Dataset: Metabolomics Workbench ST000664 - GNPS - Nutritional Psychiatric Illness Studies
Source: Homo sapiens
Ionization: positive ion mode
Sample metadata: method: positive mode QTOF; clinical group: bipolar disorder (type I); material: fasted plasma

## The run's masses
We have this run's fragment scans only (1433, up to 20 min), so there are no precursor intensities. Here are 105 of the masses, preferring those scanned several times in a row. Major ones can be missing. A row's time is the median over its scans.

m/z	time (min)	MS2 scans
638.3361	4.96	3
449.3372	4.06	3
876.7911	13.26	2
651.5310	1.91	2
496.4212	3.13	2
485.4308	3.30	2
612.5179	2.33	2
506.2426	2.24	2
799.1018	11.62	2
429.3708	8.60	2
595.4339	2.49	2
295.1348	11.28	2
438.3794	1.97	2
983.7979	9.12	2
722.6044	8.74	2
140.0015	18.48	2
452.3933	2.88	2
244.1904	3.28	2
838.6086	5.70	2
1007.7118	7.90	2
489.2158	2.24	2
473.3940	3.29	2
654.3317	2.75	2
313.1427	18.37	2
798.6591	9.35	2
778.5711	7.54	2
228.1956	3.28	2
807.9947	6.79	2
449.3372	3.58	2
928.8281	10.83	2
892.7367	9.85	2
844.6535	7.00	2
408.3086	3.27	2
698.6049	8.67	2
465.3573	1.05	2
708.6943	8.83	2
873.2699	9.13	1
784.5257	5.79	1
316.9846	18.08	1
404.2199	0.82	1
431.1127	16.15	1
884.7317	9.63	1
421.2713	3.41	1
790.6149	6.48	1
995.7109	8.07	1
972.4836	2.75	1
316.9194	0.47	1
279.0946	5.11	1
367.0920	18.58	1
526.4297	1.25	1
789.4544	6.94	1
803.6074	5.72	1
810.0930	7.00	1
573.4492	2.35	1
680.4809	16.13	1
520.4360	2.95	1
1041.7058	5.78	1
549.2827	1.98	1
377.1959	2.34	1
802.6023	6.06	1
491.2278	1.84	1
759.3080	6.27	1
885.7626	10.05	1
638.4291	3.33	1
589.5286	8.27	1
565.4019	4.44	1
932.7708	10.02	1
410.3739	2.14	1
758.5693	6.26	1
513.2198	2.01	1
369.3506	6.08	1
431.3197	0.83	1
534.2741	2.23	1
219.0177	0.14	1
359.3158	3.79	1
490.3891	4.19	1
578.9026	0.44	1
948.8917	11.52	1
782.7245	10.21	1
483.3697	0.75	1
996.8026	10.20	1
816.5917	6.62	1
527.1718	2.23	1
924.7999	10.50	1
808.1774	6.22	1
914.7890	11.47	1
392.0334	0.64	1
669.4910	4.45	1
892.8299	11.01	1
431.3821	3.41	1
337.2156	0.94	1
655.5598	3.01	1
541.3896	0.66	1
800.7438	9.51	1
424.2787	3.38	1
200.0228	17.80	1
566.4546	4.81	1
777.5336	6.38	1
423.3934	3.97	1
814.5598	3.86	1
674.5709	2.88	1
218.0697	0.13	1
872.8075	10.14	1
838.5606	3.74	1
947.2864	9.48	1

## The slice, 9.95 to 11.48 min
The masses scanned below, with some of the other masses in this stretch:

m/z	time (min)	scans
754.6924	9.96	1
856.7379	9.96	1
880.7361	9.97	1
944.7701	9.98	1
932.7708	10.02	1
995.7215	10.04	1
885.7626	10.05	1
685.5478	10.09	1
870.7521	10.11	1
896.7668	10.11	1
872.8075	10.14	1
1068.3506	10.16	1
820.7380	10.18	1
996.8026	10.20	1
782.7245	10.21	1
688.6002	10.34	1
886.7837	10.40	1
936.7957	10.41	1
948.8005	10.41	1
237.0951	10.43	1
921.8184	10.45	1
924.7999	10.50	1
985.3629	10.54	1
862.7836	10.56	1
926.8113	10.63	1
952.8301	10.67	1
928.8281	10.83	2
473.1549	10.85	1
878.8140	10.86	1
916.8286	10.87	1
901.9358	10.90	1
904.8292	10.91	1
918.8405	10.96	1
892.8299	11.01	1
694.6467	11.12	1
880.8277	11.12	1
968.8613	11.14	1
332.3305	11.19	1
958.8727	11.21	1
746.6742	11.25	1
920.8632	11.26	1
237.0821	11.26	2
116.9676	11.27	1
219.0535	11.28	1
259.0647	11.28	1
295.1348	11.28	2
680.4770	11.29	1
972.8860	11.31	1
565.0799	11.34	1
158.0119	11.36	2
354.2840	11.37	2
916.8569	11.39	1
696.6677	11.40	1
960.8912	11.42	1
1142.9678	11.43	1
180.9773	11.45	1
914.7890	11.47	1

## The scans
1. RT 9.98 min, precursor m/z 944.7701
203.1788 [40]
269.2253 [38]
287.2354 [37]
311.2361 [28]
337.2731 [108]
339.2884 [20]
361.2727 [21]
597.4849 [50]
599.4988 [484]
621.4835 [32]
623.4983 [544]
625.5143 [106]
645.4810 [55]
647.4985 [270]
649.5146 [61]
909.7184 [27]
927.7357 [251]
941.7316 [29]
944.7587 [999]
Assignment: Composition C61H102NO6+; not identified further. A better scan would help confirm this.

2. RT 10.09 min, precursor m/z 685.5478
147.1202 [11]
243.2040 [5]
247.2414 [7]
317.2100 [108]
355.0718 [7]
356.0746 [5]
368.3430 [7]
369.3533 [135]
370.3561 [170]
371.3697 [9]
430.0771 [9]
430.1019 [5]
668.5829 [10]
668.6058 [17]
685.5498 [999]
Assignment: Likely the lipid CE 18:3;O (C45H74O3, [M+Na]+).
Peak assignments: 369.3533 C27H45+ | 371.3697 C27H47+ | 685.5498 C45H74NaO3+ precursor

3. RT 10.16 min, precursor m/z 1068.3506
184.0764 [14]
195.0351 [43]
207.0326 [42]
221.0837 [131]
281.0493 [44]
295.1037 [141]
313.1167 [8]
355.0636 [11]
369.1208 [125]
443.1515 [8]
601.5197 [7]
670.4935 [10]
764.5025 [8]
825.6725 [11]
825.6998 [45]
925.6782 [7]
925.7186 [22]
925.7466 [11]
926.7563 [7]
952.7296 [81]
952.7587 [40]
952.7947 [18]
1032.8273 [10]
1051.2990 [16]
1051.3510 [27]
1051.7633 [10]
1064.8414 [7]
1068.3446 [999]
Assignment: Likely siloxane background ion.

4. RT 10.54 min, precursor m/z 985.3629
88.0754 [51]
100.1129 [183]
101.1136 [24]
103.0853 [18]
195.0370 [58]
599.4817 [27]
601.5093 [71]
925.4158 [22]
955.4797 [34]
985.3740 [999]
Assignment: Small ions: 100.1129 C6H14N+, 88.0754 C4H10NO+. Formula: undetermined. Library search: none.

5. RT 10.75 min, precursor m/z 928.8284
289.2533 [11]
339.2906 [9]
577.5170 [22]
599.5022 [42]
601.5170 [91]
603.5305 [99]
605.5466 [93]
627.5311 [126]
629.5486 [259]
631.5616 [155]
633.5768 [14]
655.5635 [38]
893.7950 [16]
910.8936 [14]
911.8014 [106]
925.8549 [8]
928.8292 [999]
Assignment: Composition C59H110NO6+; not identified further.

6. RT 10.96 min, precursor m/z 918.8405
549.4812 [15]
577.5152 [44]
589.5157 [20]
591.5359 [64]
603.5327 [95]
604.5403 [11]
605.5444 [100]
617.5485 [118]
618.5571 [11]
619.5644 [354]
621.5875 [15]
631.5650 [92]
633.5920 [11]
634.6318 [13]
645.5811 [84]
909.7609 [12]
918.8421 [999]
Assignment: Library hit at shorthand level: TG 55:2 | C58H108O6 | [M+NH4]+. Belongs to triacylglycerol.
Peak assignments: 591.5359 C38H71O4+ | 603.5327 C39H71O4+ | 617.5485 C40H73O4+ | 619.5644 C40H75O4+ | 631.5650 C41H75O4+ | 645.5811 C42H77O4+ | 918.8421 C58H112NO6+ precursor

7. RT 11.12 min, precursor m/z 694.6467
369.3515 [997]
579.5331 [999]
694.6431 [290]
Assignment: Level 3: CE 20:2 | C47H80O2 | [M+NH4]+.
Peak assignments: 369.3515 C27H45+

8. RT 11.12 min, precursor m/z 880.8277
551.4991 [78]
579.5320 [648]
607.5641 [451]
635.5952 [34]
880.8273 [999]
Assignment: Tentative composition C55H108NO6+. The selected precursor is its M+2 isotope peak.

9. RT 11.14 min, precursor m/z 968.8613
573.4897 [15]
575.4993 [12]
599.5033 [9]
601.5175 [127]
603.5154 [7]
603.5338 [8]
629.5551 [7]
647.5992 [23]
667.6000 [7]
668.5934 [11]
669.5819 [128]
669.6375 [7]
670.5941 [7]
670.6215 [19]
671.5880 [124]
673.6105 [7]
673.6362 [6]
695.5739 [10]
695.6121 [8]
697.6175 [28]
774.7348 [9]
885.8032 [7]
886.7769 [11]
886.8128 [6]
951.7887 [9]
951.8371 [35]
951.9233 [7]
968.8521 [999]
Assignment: Formula only (level 4): ion C62H114NO6+; adduct uncertain.
Peak assignments: 573.4897 C37H65O4+ | 599.5033 C39H67O4+ | 601.5175 C39H69O4+ | 603.5338 C39H71O4+ | 629.5551 C41H73O4+ | 647.5992 C42H79O4+ | 667.6000 C45H79O3+ | 669.5819 C44H77O4+ | 669.6375 C42H85O5+ | 671.5880 C43H77NO4+• | 673.6105 C44H81O4+ | 673.6362 C41H85O6+ | 697.6175 C46H81O4+ | 774.7348 C50H96NO4+ | 885.8032 C61H105O3+ | 951.8371 C62H111O6+ (loss of NH3)

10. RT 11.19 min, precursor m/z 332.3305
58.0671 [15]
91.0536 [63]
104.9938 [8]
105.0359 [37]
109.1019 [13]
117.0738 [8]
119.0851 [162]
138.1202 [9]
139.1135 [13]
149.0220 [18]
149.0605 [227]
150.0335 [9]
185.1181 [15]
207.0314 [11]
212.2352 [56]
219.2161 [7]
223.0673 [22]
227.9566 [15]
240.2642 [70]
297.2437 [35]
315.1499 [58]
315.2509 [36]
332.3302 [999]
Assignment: Tentative composition C23H42N+.

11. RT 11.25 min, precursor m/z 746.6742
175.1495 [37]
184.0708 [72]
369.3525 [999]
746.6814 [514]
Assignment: Likely the lipid CE 24:4 (C51H84O2, [M+NH4]+).
Peak assignments: 369.3525 C27H45+ | 746.6814 C51H88NO2+ precursor

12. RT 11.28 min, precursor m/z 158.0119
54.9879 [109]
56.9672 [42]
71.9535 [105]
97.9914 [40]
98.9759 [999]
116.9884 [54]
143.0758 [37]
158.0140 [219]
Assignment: Likely inorganic or metal-containing ion.

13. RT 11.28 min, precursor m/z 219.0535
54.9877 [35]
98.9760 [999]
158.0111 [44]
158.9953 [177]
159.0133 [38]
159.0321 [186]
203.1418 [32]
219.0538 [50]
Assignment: Likely metal adduct ion.

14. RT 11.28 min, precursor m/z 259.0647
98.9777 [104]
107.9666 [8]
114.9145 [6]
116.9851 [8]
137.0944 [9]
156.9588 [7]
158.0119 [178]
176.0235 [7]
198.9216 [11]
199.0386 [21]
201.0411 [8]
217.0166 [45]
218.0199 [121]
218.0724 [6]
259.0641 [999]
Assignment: Likely iron adduct ion: FeC13H17NO+.

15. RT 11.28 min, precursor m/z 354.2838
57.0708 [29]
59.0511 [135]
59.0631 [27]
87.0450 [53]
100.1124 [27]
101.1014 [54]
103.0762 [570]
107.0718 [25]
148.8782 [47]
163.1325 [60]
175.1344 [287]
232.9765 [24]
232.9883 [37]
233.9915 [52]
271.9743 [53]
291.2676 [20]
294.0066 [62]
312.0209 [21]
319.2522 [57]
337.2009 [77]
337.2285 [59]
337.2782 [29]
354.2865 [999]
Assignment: C17H40NO6+; most likely C17H36O6 as [M+NH4]+. No structure assigned. Class: Organooxygen compounds. A better scan would help confirm this.
Peak assignments: 57.0708 C4H9+ | 87.0450 C4H7O2+ | 103.0762 C5H11O2+ | 107.0718 C4H11O3+ | 163.1325 C8H19O3+ | 175.1344 C9H19O3+ | 354.2865 C17H40NO6+ precursor
Structure candidates for C17H36O6 [M+NH4]+, most likely first: 0.34 CCCCOCCOCCOCOCCOCCOCCCC | 0.66 none of these

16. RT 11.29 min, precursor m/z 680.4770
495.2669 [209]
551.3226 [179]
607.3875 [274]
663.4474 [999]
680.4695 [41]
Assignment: Tentative composition C42H67NO4P+. A better scan would help confirm this.

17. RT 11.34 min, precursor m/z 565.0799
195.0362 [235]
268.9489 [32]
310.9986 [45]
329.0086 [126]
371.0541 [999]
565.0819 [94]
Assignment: Candidate ion formulas, none certain: C27H22N2O8PS+ 0.09. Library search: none.

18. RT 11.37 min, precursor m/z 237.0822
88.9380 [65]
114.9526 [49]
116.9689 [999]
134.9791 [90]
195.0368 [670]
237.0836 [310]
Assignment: Likely inorganic or metal-containing ion.

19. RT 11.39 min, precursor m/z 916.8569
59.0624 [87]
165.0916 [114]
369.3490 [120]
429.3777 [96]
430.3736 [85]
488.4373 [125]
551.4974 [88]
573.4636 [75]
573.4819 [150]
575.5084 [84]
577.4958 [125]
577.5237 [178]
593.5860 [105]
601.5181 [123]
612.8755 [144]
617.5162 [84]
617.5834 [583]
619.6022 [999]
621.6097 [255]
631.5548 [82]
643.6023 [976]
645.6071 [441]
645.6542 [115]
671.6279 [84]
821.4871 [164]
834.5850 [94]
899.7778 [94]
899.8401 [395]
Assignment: Tentative composition C59H112NO5+. The selected precursor is its M+2 isotope peak.

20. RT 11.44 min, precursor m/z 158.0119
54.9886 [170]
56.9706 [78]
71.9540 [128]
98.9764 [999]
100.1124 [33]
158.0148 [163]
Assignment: Likely inorganic or metal-containing ion.

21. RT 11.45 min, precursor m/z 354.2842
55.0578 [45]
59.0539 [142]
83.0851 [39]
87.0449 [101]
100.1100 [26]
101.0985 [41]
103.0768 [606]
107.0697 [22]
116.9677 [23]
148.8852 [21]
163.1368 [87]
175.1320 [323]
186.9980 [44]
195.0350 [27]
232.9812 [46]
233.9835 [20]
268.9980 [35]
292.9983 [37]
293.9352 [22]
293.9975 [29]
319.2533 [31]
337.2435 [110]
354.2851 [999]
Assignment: C17H40NO6+; most likely C17H36O6 as [M+NH4]+. No structure assigned. Class: Organooxygen compounds. A better scan would help confirm this.
Peak assignments: 83.0851 C6H11+ | 87.0449 C4H7O2+ | 103.0768 C5H11O2+ | 163.1368 C11H17N+• | 354.2851 C17H40NO6+ precursor
Structure candidates for C17H36O6 [M+NH4]+, most likely first: 0.38 CCCCOCCOCCOCOCCOCCOCCCC | 0.62 none of these

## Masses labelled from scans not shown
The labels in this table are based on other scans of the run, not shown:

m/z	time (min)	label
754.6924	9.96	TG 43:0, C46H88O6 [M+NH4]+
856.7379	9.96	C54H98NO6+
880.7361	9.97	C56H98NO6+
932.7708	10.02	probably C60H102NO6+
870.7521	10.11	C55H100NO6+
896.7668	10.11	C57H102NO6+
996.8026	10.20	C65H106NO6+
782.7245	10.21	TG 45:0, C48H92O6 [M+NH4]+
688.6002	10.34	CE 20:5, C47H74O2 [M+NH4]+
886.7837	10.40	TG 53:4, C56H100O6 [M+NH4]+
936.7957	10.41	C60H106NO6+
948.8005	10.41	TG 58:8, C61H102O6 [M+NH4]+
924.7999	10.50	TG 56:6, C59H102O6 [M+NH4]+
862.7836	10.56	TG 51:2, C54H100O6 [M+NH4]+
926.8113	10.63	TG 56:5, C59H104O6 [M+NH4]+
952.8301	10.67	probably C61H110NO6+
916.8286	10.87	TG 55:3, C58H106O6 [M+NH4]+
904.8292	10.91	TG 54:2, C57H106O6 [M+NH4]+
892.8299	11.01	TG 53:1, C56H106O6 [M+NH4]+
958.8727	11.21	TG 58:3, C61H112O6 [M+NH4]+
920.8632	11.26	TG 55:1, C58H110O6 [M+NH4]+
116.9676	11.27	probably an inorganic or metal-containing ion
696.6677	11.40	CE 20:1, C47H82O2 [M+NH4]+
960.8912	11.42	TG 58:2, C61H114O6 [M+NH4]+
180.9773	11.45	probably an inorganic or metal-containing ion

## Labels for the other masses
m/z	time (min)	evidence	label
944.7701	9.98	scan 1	probably C61H102NO6+
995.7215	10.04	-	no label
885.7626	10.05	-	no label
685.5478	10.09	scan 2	likely CE 18:3;O, C45H74O3 [M+Na]+
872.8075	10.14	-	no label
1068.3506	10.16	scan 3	probably a siloxane background ion
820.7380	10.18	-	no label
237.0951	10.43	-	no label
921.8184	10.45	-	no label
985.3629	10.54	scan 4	no label
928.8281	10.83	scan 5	probably C59H110NO6+
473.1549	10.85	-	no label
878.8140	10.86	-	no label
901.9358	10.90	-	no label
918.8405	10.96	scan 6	putatively TG 55:2, C58H108O6 [M+NH4]+
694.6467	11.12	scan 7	CE 20:2, C47H80O2 [M+NH4]+
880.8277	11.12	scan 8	perhaps an isotope peak of C55H108NO6+
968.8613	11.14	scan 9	C62H114NO6+
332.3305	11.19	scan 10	tentatively C23H42N+
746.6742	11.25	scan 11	likely CE 24:4, C51H84O2 [M+NH4]+
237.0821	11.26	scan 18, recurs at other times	probably an inorganic or metal-containing ion (perhaps background, or a peak's tail)
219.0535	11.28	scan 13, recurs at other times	probably a metal adduct ion (perhaps background, or a peak's tail)
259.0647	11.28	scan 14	probably an iron adduct ion
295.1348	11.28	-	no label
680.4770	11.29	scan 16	tentatively C42H67NO4P+
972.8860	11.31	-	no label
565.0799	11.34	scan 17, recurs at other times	no label (perhaps background, or a peak's tail)
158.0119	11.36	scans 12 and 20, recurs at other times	probably an inorganic or metal-containing ion (perhaps background, or a peak's tail)
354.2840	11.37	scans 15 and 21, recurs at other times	probably C17H36O6 [M+NH4]+ (perhaps background, or a peak's tail)
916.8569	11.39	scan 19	perhaps an isotope peak of C59H112NO5+
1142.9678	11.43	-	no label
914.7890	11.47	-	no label